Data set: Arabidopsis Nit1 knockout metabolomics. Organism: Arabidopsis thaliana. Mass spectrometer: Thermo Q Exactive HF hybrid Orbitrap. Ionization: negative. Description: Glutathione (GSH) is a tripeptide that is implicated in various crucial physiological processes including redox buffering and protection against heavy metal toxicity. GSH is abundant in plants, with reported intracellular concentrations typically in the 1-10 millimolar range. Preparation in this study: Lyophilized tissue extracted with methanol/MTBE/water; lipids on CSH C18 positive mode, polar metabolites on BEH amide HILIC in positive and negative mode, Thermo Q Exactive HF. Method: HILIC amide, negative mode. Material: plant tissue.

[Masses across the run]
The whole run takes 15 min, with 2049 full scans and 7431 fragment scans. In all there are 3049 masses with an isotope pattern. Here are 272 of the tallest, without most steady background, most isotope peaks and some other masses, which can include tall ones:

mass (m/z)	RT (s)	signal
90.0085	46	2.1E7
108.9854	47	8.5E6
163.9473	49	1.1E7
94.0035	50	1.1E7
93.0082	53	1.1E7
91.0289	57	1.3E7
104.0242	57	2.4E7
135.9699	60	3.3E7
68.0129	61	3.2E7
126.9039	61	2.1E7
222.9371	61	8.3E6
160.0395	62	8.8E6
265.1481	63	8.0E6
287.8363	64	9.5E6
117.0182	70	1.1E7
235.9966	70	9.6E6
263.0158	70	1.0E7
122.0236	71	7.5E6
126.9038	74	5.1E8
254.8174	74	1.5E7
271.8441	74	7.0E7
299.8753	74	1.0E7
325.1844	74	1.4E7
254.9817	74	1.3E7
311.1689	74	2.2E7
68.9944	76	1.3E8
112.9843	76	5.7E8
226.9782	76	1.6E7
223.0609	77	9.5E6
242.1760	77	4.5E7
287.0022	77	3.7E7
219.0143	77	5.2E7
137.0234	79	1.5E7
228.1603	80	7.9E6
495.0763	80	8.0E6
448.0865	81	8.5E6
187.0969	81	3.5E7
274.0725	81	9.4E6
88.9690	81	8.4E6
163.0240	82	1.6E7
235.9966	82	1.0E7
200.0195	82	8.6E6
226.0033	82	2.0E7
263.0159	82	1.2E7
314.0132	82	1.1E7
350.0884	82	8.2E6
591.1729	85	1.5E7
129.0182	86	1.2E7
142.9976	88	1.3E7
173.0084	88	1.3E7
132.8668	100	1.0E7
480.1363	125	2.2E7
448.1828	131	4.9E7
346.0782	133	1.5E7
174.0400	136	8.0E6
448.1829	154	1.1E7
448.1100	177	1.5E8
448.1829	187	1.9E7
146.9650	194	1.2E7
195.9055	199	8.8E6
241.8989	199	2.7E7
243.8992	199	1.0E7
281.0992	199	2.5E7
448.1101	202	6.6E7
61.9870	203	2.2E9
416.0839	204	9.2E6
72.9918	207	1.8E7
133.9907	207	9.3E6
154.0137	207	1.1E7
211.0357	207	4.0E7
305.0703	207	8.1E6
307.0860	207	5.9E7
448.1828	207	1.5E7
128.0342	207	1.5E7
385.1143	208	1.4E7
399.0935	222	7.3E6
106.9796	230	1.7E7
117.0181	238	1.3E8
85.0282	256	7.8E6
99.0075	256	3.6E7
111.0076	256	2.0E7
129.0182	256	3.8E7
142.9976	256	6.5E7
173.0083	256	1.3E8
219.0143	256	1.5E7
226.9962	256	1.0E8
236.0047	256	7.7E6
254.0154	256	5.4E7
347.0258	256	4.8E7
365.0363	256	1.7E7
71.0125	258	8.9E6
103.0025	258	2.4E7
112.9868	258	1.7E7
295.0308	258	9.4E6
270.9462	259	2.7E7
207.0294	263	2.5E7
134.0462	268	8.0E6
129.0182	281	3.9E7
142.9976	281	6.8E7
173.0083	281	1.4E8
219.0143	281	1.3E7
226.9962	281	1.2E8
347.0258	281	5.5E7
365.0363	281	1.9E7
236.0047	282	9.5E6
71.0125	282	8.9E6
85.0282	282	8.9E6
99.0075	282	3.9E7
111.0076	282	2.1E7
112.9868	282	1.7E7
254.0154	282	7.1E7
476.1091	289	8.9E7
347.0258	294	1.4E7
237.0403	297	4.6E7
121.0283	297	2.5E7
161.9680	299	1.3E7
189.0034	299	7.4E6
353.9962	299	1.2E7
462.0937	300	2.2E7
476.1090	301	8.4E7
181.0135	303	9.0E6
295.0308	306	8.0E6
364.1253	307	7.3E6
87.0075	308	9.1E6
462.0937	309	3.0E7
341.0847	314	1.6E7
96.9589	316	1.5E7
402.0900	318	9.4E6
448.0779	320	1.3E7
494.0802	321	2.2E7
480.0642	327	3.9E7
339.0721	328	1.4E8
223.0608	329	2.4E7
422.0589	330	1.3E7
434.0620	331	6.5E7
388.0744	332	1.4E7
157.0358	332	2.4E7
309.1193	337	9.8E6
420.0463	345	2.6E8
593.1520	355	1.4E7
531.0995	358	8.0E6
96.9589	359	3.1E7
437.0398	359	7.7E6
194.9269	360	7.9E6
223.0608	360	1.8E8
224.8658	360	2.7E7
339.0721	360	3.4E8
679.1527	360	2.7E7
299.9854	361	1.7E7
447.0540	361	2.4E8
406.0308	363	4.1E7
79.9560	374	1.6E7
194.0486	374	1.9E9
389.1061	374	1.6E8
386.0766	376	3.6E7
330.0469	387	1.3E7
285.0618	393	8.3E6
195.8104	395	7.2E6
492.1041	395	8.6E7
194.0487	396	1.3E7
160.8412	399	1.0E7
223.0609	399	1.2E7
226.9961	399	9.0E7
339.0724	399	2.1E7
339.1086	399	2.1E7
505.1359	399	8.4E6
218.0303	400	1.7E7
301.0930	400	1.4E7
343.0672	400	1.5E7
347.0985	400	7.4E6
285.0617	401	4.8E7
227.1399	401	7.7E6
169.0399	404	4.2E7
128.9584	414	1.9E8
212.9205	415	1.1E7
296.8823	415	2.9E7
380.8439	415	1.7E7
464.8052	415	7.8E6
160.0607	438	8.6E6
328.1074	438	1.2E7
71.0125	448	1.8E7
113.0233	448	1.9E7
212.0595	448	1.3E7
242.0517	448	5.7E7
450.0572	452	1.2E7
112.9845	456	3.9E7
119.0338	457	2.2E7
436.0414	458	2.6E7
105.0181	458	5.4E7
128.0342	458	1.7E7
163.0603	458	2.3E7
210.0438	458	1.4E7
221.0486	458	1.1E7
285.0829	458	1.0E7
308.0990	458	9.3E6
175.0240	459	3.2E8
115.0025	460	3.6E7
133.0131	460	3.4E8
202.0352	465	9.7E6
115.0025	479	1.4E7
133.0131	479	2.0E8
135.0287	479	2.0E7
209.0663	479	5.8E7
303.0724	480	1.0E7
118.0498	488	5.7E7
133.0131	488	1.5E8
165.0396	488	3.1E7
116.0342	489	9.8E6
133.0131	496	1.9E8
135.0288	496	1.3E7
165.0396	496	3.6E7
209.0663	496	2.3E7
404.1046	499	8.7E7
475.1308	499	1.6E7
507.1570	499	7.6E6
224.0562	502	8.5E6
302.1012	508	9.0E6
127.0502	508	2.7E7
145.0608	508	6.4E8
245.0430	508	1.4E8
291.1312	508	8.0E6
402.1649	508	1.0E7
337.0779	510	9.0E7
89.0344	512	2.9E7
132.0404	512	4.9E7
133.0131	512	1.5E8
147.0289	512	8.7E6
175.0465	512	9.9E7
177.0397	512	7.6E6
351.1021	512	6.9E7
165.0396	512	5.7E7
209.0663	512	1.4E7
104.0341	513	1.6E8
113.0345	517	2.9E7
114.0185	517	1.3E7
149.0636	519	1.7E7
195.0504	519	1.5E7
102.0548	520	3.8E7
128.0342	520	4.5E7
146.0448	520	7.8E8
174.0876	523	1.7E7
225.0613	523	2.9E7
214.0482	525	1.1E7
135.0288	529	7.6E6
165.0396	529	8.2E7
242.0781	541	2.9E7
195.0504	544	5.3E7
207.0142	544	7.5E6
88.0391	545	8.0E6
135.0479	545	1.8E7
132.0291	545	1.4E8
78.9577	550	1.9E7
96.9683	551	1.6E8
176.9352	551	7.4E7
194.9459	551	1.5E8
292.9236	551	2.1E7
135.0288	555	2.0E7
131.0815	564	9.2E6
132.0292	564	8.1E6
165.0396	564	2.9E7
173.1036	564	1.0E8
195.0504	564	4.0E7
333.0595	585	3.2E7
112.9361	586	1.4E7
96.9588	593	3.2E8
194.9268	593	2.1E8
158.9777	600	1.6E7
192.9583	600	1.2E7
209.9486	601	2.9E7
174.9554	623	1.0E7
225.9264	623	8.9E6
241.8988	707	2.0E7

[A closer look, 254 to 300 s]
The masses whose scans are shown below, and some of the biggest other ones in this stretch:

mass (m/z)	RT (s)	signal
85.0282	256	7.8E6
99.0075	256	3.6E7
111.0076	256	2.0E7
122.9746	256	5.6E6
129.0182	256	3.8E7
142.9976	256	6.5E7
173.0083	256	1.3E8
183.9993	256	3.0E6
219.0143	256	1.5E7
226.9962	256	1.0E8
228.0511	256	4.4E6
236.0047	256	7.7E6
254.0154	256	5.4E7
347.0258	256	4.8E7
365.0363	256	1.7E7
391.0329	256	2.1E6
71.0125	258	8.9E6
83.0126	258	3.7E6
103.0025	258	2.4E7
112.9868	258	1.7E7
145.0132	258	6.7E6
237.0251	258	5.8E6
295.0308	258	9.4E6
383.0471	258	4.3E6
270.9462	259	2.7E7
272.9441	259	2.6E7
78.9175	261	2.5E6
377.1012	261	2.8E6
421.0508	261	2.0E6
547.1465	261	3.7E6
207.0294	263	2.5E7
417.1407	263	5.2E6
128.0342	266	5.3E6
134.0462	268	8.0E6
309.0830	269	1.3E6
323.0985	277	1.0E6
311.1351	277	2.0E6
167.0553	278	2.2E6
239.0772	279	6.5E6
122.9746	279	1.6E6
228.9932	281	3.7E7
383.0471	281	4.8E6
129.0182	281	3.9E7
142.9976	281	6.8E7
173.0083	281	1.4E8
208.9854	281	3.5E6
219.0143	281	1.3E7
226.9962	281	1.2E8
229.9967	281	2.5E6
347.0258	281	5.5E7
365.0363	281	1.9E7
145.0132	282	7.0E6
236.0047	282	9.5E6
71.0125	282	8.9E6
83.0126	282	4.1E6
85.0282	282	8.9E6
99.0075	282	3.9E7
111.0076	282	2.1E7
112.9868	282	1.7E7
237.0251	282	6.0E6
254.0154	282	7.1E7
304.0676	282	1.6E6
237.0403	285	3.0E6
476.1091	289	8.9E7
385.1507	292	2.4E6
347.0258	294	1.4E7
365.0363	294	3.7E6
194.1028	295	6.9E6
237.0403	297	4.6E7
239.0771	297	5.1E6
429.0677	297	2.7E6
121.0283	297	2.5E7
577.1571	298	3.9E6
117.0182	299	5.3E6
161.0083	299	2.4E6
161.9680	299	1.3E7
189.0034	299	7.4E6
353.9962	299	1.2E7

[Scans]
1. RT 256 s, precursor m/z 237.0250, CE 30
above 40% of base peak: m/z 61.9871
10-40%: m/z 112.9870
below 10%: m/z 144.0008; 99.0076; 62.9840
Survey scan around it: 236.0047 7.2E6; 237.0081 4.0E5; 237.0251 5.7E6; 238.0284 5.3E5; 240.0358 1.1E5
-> Reads as inorganic or metal-containing ion.

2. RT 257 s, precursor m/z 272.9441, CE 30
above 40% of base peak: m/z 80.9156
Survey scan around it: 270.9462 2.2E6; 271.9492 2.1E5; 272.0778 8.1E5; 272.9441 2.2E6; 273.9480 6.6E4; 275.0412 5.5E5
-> Reads as inorganic or metal-containing ion. This scan alone may not settle the call.

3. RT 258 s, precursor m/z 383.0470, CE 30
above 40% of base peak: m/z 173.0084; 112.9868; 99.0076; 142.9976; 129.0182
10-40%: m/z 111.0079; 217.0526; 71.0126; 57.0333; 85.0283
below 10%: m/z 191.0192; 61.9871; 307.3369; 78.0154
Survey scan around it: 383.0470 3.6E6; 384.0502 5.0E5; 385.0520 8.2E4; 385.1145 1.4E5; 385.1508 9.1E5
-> Best ion formula, uncertain: C12H15O14-.
Possible structures for C6H8O7 [2M-H]- (probability): 5-[(1S)-1,2-dihydroxyethyl]-3,4,5-trihydroxyfuran-2-one, O=C1OC(O)(C(O)CO)C(O)=C1O: 19%; 5-[(1S)-1,2-dihydroxyethyl]-3,3-dihydroxyoxolane-2,4-dione, O=C1OC(C(O)CO)C(=O)C1(O)O: 15%; 1-(hydroxymethyl)ethane-1,1,2-tricarboxylic acid, O=C(O)CC(CO)(C(=O)O)C(=O)O: 5%; not listed: 61%
Fragment ions: m/z 57.0333 C3H5O-; m/z 71.0126 C3H3O2-; m/z 85.0283 C4H5O2-; m/z 99.0076 C4H3O3-; m/z 111.0079 C5H3O3-; m/z 112.9868 C4HO4-; m/z 129.0182 C5H5O4-; m/z 142.9976 C5H3O5-; m/z 173.0084 C6H5O6-; m/z 191.0192 C6H7O7-

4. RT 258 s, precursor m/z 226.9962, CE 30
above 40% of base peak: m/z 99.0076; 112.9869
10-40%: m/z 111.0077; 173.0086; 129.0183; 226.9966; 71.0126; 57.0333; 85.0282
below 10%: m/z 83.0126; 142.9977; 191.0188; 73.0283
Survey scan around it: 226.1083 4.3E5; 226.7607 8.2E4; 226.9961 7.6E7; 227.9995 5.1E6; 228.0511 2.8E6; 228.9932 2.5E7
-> C6H8ClO7-; most likely C6H9ClO7 as [M-H]-. No structure assigned.
Possible structures (probability): O=C1OC(C(O)CO)C2(O)OC12O as [M+Cl]-: 8%; 5-[(1S)-1,2-dihydroxyethyl]-4-hydroperoxyoxolane-2,3-dione, O=C1OC(C(O)CO)C(OO)C1=O as [M+Cl]-: 7%; 5-[(1S)-1,2-dihydroxyethyl]-3,3-dihydroxyoxolane-2,4-dione, O=C1OC(C(O)CO)C(=O)C1(O)O as [M+Cl]-: 6%; O=C(O)C(O)C(O)C(Cl)C(O)C(=O)O as [M-H]- (in silico): 4%; not listed: 75%
Fragment ions: m/z 57.0333 C3H5O-; m/z 71.0126 C3H3O2-; m/z 73.0283 C3H5O2-; m/z 83.0126 C4H3O2-; m/z 85.0282 C4H5O2-; m/z 99.0076 C4H3O3-; m/z 111.0077 C5H3O3-; m/z 112.9869 C4HO4-; m/z 129.0183 C5H5O4-; m/z 142.9977 C5H3O5-; m/z 173.0086 C6H5O6-; m/z 191.0188 C6H7O7-; m/z 226.9966 C6H8ClO7- precursor

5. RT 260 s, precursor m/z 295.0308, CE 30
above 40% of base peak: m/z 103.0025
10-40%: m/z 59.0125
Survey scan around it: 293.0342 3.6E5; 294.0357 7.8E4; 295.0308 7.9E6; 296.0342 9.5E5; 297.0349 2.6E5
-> Best ion formula, uncertain: C9H11O11-. This scan alone may not settle the call.
Possible structures for C9H12O11 [M-H]- (probability): O=C1OC(O)(CO)C(=O)OC(O)(CO)C(=O)OC1CO: 19%; O=COC1OC(OC(C(=O)O)C(=O)O)C(O)C(O)C1O: 6%; not listed: 75%
Fragment ions: m/z 59.0125 C2H3O2-; m/z 103.0025 C3H3O4-

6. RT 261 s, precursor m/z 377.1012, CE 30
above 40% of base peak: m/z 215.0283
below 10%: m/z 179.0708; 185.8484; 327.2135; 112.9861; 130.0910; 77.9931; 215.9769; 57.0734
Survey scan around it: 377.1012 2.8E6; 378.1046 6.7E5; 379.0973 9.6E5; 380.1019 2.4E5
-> Best ion formula, uncertain: C16H22ClO8-. This scan alone may not settle the call.

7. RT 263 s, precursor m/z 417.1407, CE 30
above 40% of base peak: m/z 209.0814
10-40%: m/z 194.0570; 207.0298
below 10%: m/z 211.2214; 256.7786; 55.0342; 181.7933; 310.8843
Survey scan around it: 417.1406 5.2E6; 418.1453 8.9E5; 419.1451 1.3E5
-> [M+HCOO]- of C17H24O9; a weak lead is Syringin, COc1cc(C=CCO)cc(OC)c1OC1OC(CO)C(O)C(O)C1O or something close to it.
Fragment ions: m/z 194.0570 C10H10O4-•; m/z 209.0814 C11H13O4-

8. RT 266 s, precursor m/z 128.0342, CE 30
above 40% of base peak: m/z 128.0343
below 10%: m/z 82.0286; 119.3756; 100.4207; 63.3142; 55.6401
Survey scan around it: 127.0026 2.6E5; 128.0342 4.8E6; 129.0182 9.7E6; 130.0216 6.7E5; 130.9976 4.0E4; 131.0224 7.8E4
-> Best ion formula, uncertain: C5H6NO3-. This scan alone may not settle the call.

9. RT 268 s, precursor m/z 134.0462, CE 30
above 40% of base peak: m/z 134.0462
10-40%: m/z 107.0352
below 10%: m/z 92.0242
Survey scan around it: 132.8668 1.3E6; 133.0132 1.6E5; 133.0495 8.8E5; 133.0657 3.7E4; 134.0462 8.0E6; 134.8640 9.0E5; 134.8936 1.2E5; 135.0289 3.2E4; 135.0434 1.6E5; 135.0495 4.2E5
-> [M-H]- of C5H5N5, probably Adenine, Nc1nc[nH]c2ncnc1-2. This scan alone may not settle the call.
Possible structures for C5H5N5 [M-H]- (probability): Adenine, Nc1nc[nH]c2ncnc1-2: 71%; 1,6-dihydroimidazo[4,5-e][1,2,4]triazepine, C1=NNC=Nc2nc[nH]c21: 7%; not listed: 22%
Fragment ions: m/z 92.0242 C4H2N3-; m/z 107.0352 C4H3N4-; m/z 134.0462 C5H4N5- precursor

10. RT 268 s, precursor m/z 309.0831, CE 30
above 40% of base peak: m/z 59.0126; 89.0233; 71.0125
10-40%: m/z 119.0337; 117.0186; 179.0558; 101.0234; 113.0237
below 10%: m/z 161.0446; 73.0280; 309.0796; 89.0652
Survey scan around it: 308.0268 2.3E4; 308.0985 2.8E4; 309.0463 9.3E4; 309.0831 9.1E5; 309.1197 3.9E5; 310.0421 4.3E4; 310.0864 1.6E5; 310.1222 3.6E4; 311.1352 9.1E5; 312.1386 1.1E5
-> C11H17O10-; most likely C11H18O10 as [M-H]-. No structure assigned.
Fragment ions: m/z 59.0126 C2H3O2-; m/z 71.0125 C3H3O2-; m/z 73.0280 C3H5O2-; m/z 89.0233 C3H5O3-; m/z 101.0234 C4H5O3-; m/z 113.0237 C5H5O3-; m/z 117.0186 C4H5O4-; m/z 119.0337 C4H7O4-; m/z 161.0446 C6H9O5-; m/z 179.0558 C6H11O6-; m/z 309.0796 C11H17O10- precursor

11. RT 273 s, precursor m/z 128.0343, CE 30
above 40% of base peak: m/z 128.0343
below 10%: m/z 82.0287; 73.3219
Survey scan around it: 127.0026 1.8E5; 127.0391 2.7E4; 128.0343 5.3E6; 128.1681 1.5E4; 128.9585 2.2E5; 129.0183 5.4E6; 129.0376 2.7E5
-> Best ion formula, uncertain: C5H6NO3-. This scan alone may not settle the call.
Fragment ions: m/z 82.0287 C4H4NO-; m/z 128.0343 C5H6NO3- precursor

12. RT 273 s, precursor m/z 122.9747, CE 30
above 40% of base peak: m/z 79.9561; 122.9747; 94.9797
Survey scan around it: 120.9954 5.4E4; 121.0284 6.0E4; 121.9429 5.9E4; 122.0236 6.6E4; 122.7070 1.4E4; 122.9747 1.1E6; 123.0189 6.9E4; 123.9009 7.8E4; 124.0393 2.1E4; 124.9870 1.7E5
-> C2H3O4S-; most likely C2H4O4S as [M-H]-. No structure assigned. Likely class: Organic sulfonic acids and derivatives.
Possible structures for C2H4O4S [M-H]- (probability): Sulfoacetaldehyde, O=CCS(=O)(=O)O: 39%; oxirane-2-sulfonic acid, O=S(=O)(O)C1CO1: 4%; not listed: 57%
Fragment ions: m/z 94.9797 CH3O3S-; m/z 122.9747 C2H3O4S- precursor

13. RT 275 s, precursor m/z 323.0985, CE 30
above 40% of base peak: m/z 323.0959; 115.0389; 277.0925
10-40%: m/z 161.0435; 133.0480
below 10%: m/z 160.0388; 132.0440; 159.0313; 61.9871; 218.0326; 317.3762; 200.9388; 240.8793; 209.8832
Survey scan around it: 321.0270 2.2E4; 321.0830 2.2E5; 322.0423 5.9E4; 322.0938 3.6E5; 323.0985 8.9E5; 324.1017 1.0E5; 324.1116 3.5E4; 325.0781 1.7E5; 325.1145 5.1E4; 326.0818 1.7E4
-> Best ion formula, uncertain: C12H19O10-.
Fragment ions: m/z 115.0389 C5H7O3-; m/z 161.0435 C6H9O5-; m/z 323.0959 C12H19O10- precursor

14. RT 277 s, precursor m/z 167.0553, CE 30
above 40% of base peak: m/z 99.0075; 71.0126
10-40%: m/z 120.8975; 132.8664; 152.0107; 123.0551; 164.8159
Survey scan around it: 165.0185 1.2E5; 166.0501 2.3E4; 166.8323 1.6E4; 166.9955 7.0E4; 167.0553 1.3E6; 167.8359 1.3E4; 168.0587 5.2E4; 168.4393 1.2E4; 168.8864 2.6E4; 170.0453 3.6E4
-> Ranked ion formulas (unconfirmed): C5H11O6- 0.71. If right, neutral C5H12O6, [M-H]-. If C5H11O6-: fragment formulas: 99.0075 C4H3O3-, 71.0126 C3H3O2-. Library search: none.

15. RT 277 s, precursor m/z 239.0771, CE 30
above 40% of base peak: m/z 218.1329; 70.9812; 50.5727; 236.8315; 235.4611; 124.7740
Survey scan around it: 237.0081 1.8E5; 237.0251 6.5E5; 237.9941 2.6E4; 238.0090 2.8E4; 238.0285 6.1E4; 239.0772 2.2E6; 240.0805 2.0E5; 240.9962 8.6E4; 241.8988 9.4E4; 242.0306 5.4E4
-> Best ion formula, uncertain: C8H15O8-. Some main peaks are unassigned, so the spectrum may be mixed.

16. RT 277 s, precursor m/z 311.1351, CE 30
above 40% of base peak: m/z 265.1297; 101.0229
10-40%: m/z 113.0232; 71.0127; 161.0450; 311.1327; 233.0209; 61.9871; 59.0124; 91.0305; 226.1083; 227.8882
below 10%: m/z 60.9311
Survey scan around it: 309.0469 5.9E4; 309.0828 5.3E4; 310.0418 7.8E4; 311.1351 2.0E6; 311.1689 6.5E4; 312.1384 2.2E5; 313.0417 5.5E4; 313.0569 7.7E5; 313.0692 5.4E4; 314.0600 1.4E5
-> Best ion formula, uncertain: C12H23O9-. This scan alone may not settle the call.

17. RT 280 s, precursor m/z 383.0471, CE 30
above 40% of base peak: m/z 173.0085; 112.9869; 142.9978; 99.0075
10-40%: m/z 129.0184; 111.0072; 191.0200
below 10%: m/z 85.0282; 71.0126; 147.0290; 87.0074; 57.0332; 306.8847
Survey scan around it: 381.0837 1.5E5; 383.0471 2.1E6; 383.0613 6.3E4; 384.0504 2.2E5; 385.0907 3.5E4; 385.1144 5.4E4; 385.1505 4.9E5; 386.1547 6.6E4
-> Best ion formula, uncertain: C12H15O14-.
Possible structures for C6H8O7 [2M-H]- (probability): 5-[(1S)-1,2-dihydroxyethyl]-3,4,5-trihydroxyfuran-2-one, O=C1OC(O)(C(O)CO)C(O)=C1O: 19%; 5-[(1S)-1,2-dihydroxyethyl]-3,3-dihydroxyoxolane-2,4-dione, O=C1OC(C(O)CO)C(=O)C1(O)O: 15%; 1-(hydroxymethyl)ethane-1,1,2-tricarboxylic acid, O=C(O)CC(CO)(C(=O)O)C(=O)O: 5%; not listed: 61%
Fragment ions: m/z 57.0332 C3H5O-; m/z 71.0126 C3H3O2-; m/z 85.0282 C4H5O2-; m/z 87.0074 C3H3O3-; m/z 99.0075 C4H3O3-; m/z 111.0072 C5H3O3-; m/z 112.9869 C4HO4-; m/z 129.0184 C5H5O4-; m/z 142.9978 C5H3O5-; m/z 147.0290 C5H7O5-; m/z 173.0085 C6H5O6-

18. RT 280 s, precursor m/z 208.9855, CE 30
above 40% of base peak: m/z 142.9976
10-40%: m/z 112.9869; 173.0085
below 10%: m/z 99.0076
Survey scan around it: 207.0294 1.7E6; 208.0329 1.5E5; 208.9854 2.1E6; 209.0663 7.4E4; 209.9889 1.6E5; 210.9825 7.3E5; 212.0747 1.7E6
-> Tentatively Dehydroascorbic acid, O=C1OC(C(O)CO)C(=O)C1=O (C6H6O6, [M+Cl]-).
Possible structures for C6H6O6 [M+Cl]- (probability): Dehydroascorbic acid, O=C1OC(C(O)CO)C(=O)C1=O: 53%; not listed: 47%
Fragment ions: m/z 99.0076 C4H3O3-; m/z 112.9869 C4HO4-; m/z 142.9976 C5H3O5-; m/z 173.0085 C6H5O6-

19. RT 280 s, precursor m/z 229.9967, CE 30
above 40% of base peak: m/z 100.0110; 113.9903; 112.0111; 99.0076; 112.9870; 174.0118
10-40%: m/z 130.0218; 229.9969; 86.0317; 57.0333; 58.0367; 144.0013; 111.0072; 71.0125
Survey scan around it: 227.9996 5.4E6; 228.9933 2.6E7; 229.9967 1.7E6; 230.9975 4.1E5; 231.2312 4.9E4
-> Low-mass fragments fit 99.0076 C4H3O3-, 71.0125 C3H3O2-. Formula: undetermined. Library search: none.

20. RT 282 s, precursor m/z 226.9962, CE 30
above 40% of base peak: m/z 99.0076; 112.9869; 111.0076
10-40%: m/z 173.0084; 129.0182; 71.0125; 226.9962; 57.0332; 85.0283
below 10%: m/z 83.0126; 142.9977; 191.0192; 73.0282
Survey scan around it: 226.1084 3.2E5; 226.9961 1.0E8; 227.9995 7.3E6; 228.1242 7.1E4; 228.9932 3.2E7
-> C6H8ClO7-; most likely C6H9ClO7 as [M-H]-. No structure assigned.
Possible structures (probability): O=C1OC(C(O)CO)C2(O)OC12O as [M+Cl]-: 8%; 5-[(1S)-1,2-dihydroxyethyl]-4-hydroperoxyoxolane-2,3-dione, O=C1OC(C(O)CO)C(OO)C1=O as [M+Cl]-: 7%; 5-[(1S)-1,2-dihydroxyethyl]-3,3-dihydroxyoxolane-2,4-dione, O=C1OC(C(O)CO)C(=O)C1(O)O as [M+Cl]-: 6%; O=C(O)C(O)C(O)C(Cl)C(O)C(=O)O as [M-H]- (in silico): 4%; not listed: 75%
Fragment ions: m/z 57.0332 C3H5O-; m/z 71.0125 C3H3O2-; m/z 73.0282 C3H5O2-; m/z 83.0126 C4H3O2-; m/z 85.0283 C4H5O2-; m/z 99.0076 C4H3O3-; m/z 111.0076 C5H3O3-; m/z 112.9869 C4HO4-; m/z 129.0182 C5H5O4-; m/z 142.9977 C5H3O5-; m/z 173.0084 C6H5O6-; m/z 191.0192 C6H7O7-; m/z 226.9962 C6H8ClO7- precursor

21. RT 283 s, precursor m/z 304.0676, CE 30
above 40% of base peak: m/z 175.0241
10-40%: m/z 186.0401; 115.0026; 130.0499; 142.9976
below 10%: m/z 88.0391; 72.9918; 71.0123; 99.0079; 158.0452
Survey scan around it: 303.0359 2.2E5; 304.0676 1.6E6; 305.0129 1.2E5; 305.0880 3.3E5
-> C11H14NO9-; most likely C11H15NO9 as [M-H]-. No structure assigned.
Fragment ions: m/z 71.0123 C3H3O2-; m/z 72.9918 C2HO3-; m/z 88.0391 C3H6NO2-; m/z 99.0079 C4H3O3-; m/z 115.0026 C4H3O4-; m/z 130.0499 C5H8NO3-; m/z 142.9976 C5H3O5-; m/z 158.0452 C6H8NO4-; m/z 175.0241 C6H7O6-; m/z 186.0401 C7H8NO5-

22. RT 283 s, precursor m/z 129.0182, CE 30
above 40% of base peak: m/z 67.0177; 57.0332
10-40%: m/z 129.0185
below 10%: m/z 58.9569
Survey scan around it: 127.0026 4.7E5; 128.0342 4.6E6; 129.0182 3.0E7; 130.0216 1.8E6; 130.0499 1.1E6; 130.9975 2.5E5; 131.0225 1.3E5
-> Elutes with scan 20, whose fragments include this mass, so it may be a piece broken off in the ion source. Going by this scan only: Ion formula C5H5O4-; adduct and structure open. This scan alone may not settle the call.
Fragment ions: m/z 57.0332 C3H5O-; m/z 67.0177 C4H3O-; m/z 129.0185 C5H5O4- precursor

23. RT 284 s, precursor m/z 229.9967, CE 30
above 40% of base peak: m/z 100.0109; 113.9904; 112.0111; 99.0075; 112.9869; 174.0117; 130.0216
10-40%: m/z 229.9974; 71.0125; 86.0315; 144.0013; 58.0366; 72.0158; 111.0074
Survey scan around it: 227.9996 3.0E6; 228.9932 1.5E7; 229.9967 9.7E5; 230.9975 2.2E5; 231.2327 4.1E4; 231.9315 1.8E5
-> Low-mass fragments fit 111.0074 C5H3O3-, 99.0075 C4H3O3-, 71.0125 C3H3O2-. Formula: undetermined. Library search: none.

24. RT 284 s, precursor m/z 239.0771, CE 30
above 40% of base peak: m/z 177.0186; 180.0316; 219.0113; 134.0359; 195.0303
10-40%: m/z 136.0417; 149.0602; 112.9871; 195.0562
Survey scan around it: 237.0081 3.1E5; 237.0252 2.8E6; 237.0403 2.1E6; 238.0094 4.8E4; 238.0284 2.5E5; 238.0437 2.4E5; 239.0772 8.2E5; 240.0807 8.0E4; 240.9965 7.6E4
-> Best ion formula, uncertain: C8H15O8-. This scan alone may not settle the call. Some main peaks are unassigned, so the spectrum may be mixed.

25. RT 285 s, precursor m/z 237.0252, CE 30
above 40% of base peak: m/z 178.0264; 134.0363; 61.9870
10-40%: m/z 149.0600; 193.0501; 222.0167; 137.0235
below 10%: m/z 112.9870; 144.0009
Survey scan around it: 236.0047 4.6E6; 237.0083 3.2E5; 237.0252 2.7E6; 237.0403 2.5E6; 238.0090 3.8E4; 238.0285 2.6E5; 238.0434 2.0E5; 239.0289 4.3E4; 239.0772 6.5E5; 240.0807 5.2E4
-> Ion formula C7H9O9-; adduct and structure open. This ion alone may not settle the call. Some main peaks are unassigned, so the spectrum may be mixed. The spectrum may be mixed.

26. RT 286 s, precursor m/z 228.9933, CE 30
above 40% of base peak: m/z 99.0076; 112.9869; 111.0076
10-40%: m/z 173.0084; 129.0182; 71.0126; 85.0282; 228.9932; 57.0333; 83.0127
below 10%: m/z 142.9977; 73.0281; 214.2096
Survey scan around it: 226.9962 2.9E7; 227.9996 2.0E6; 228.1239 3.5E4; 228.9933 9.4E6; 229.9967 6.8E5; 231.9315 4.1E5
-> C6H8ClO7-; most likely C6H9ClO7 as [M-H]-. No structure assigned. What was isolated is the M+2 isotope of that ion.

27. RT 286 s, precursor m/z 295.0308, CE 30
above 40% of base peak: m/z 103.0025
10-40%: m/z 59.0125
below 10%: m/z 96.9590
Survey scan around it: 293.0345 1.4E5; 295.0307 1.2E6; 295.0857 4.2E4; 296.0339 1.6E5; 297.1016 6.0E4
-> Best ion formula, uncertain: C9H11O11-. This scan alone may not settle the call.
Fragment ions: m/z 59.0125 C2H3O2-; m/z 103.0025 C3H3O4-

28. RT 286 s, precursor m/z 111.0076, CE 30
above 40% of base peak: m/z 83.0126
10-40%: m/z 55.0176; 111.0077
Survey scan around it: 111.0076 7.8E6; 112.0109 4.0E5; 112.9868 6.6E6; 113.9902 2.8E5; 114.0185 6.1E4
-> Comes out with scan 20, which has this ion among its fragments, so it may be a piece formed before the scan. Without that clue: Precursor loses CO to 83.0126. Low-mass fragments fit 83.0126 C4H3O2-, 55.0176 C3H3O-. Formula: undetermined. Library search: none.

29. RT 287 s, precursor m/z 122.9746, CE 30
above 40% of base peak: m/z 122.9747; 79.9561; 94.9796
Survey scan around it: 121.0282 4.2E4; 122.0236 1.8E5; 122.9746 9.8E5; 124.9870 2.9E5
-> C2H3O4S-; most likely C2H4O4S as [M-H]-. No structure assigned. Likely class: Organic sulfonic acids and derivatives.
Possible structures for C2H4O4S [M-H]- (probability): Sulfoacetaldehyde, O=CCS(=O)(=O)O: 39%; oxirane-2-sulfonic acid, O=S(=O)(O)C1CO1: 4%; not listed: 57%
Fragment ions: m/z 94.9796 CH3O3S-; m/z 122.9747 C2H3O4S- precursor

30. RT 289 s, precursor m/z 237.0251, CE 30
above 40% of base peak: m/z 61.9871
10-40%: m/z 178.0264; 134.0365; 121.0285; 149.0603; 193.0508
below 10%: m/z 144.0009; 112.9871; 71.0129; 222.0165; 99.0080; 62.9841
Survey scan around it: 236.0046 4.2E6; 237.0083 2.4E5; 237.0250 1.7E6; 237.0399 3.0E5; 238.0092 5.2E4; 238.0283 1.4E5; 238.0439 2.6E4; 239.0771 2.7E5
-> Reads as inorganic or metal-containing ion. This scan alone may not settle the call.

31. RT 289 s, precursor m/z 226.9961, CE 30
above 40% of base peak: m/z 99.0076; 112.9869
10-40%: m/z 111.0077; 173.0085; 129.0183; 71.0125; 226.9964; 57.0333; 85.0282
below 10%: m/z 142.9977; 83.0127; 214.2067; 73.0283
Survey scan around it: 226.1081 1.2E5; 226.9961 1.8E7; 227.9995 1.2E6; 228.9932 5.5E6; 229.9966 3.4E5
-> Comes out with scan 25, and the two masses fit one molecule, C6H8O7, as [M+HCOO]- there and [M+Cl]- here. The ion is then C6H8ClO7-.
Possible structures (probability): O=C1OC(C(O)CO)C2(O)OC12O as [M+Cl]-: 8%; 5-[(1S)-1,2-dihydroxyethyl]-4-hydroperoxyoxolane-2,3-dione, O=C1OC(C(O)CO)C(OO)C1=O as [M+Cl]-: 7%; 5-[(1S)-1,2-dihydroxyethyl]-3,3-dihydroxyoxolane-2,4-dione, O=C1OC(C(O)CO)C(=O)C1(O)O as [M+Cl]-: 6%; O=C(O)C(O)C(O)C(Cl)C(O)C(=O)O as [M-H]- (in silico): 4%; not listed: 75%
Fragment ions: m/z 57.0333 C3H5O-; m/z 71.0125 C3H3O2-; m/z 73.0283 C3H5O2-; m/z 83.0127 C4H3O2-; m/z 85.0282 C4H5O2-; m/z 99.0076 C4H3O3-; m/z 111.0077 C5H3O3-; m/z 112.9869 C4HO4-; m/z 129.0183 C5H5O4-; m/z 142.9977 C5H3O5-; m/z 173.0085 C6H5O6-; m/z 226.9964 C6H8ClO7- precursor

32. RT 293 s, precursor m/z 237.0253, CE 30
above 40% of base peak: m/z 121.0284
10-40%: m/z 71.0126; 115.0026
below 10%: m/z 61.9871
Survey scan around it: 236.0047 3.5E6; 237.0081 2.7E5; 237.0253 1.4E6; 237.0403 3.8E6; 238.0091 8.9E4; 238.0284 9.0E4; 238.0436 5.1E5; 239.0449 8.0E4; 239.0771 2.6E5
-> Ion formula C7H9O9-; adduct and structure open. This ion alone may not settle the call. The spectrum may be mixed.

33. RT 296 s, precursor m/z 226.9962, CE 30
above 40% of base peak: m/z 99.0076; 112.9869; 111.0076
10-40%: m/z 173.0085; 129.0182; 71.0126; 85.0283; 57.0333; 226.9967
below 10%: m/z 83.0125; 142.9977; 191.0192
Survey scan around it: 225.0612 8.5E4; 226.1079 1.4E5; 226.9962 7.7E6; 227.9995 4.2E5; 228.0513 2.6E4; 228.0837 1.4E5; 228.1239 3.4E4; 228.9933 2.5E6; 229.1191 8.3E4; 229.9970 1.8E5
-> Comes out with scan 25, and together they fit one molecule, C6H8O7, as [M+HCOO]- there and [M+Cl]- here. That would make the ion C6H8ClO7-.
Possible structures (probability): O=C1OC(C(O)CO)C2(O)OC12O as [M+Cl]-: 8%; 5-[(1S)-1,2-dihydroxyethyl]-4-hydroperoxyoxolane-2,3-dione, O=C1OC(C(O)CO)C(OO)C1=O as [M+Cl]-: 7%; 5-[(1S)-1,2-dihydroxyethyl]-3,3-dihydroxyoxolane-2,4-dione, O=C1OC(C(O)CO)C(=O)C1(O)O as [M+Cl]-: 6%; O=C(O)C(O)C(O)C(Cl)C(O)C(=O)O as [M-H]- (in silico): 4%; not listed: 75%
Fragment ions: m/z 57.0333 C3H5O-; m/z 71.0126 C3H3O2-; m/z 83.0125 C4H3O2-; m/z 85.0283 C4H5O2-; m/z 99.0076 C4H3O3-; m/z 111.0076 C5H3O3-; m/z 112.9869 C4HO4-; m/z 129.0182 C5H5O4-; m/z 142.9977 C5H3O5-; m/z 173.0085 C6H5O6-; m/z 191.0192 C6H7O7-; m/z 226.9967 C6H8ClO7- precursor

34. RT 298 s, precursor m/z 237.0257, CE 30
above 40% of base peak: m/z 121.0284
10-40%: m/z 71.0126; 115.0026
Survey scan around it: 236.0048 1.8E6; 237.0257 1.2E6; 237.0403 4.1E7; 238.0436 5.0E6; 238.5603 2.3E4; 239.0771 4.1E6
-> Best ion formula, uncertain: C7H9O9-. This ion alone may not settle the call. The spectrum may be mixed.

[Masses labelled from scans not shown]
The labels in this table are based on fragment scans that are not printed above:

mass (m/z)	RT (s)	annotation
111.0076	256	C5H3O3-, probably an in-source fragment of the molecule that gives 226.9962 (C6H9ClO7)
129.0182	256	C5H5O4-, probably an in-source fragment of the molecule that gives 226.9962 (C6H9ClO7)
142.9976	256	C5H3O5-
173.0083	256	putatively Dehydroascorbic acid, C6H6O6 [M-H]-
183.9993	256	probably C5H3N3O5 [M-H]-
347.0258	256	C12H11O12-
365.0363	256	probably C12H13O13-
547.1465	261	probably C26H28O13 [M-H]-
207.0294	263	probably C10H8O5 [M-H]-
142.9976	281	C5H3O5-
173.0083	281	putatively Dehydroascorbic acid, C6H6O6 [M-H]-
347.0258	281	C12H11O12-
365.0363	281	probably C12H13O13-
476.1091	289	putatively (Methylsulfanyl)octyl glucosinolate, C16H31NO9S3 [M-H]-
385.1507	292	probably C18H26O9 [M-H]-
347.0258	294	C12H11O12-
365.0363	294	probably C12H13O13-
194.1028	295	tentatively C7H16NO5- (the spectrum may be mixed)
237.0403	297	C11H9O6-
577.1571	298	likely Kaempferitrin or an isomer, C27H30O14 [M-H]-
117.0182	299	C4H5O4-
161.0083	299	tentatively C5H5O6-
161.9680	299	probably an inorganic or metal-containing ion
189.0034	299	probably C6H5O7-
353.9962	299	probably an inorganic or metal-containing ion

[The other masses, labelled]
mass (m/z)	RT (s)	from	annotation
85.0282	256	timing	probably an in-source fragment of the molecule that gives 226.9962 (C6H9ClO7)
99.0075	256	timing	probably an in-source fragment of the molecule that gives 226.9962 (C6H9ClO7)
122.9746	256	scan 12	probably C2H4O4S [M-H]-
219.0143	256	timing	probably [M+HCOO]- of the molecule that gives 173.0083 (putatively Dehydroascorbic acid)
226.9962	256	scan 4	probably C6H9ClO7 [M-H]-
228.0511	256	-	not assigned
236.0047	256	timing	probably [M+NO3]- of the molecule that gives 173.0083 (putatively Dehydroascorbic acid)
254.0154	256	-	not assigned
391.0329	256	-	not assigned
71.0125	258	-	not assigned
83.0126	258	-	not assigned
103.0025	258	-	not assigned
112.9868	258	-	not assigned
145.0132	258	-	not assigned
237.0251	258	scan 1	probably an inorganic or metal-containing ion
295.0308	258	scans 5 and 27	tentatively C9H11O11-
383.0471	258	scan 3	tentatively C12H15O14-
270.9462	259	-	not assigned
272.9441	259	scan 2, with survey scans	probably an isotope peak of 270.9462
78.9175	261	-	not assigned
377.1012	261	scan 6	tentatively C16H22ClO8-
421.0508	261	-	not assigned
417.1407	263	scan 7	tentatively Syringin or an isomer, C17H24O9 [M+HCOO]-
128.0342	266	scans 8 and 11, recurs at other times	tentatively C5H6NO3- (perhaps background, or a peak's tail)
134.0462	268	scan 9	likely Adenine, C5H5N5 [M-H]-
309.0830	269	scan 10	probably C11H18O10 [M-H]-
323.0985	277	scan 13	tentatively C12H19O10-
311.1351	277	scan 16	tentatively C12H23O9-
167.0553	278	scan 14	not assigned
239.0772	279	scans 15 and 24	tentatively C8H15O8- (the spectrum may be mixed)
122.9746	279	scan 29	probably C2H4O4S [M-H]-
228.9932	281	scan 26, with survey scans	probably an isotope peak of 226.9962
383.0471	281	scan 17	tentatively C12H15O14-
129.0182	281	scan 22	probably C5H5O4-
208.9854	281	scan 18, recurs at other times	tentatively Dehydroascorbic acid, C6H6O6 [M+Cl]- (perhaps background, or a peak's tail)
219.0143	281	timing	probably [M+HCOO]- of the molecule that gives 173.0083 (putatively Dehydroascorbic acid)
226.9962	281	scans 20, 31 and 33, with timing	probably [M+Cl]- of the molecule that gives 237.0251 (C6H8O7)
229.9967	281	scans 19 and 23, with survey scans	probably an isotope peak of 226.9962
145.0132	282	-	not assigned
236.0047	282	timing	probably [M+NO3]- of the molecule that gives 173.0083 (putatively Dehydroascorbic acid)
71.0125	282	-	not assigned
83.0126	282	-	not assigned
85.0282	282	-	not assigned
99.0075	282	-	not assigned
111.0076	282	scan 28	not assigned
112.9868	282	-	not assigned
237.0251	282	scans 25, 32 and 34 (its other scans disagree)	probably C7H9O9- (the spectrum may be mixed), which with 226.9962 and 254.0154 fits [M+HCOO]- of C6H8O7
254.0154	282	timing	probably [M+NO3]- of the molecule that gives 237.0251 (C6H8O7)
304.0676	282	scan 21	probably C11H15NO9 [M-H]-
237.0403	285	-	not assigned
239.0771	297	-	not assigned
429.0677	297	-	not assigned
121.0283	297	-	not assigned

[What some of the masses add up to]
- At 256 s, 3 masses probably come from one molecule, putatively Dehydroascorbic acid (C6H6O6): 173.0083 [M-H]-, 219.0143 [M+HCOO]- and 236.0047 [M+NO3]-.
- At 256 s, 5 masses probably come from one molecule, C6H9ClO7: 226.9962 [M-H]-, 85.0282 fragment, 99.0075 fragment, 111.0076 fragment and 129.0182 fragment.
- At 281 s, 3 masses probably come from one molecule, putatively Dehydroascorbic acid (C6H6O6): 173.0083 [M-H]-, 219.0143 [M+HCOO]- and 236.0047 [M+NO3]-.
- At 282 s, 3 masses probably come from one molecule, C6H8O7: 237.0251 [M+HCOO]-, 226.9962 [M+Cl]- and 254.0154 [M+NO3]-.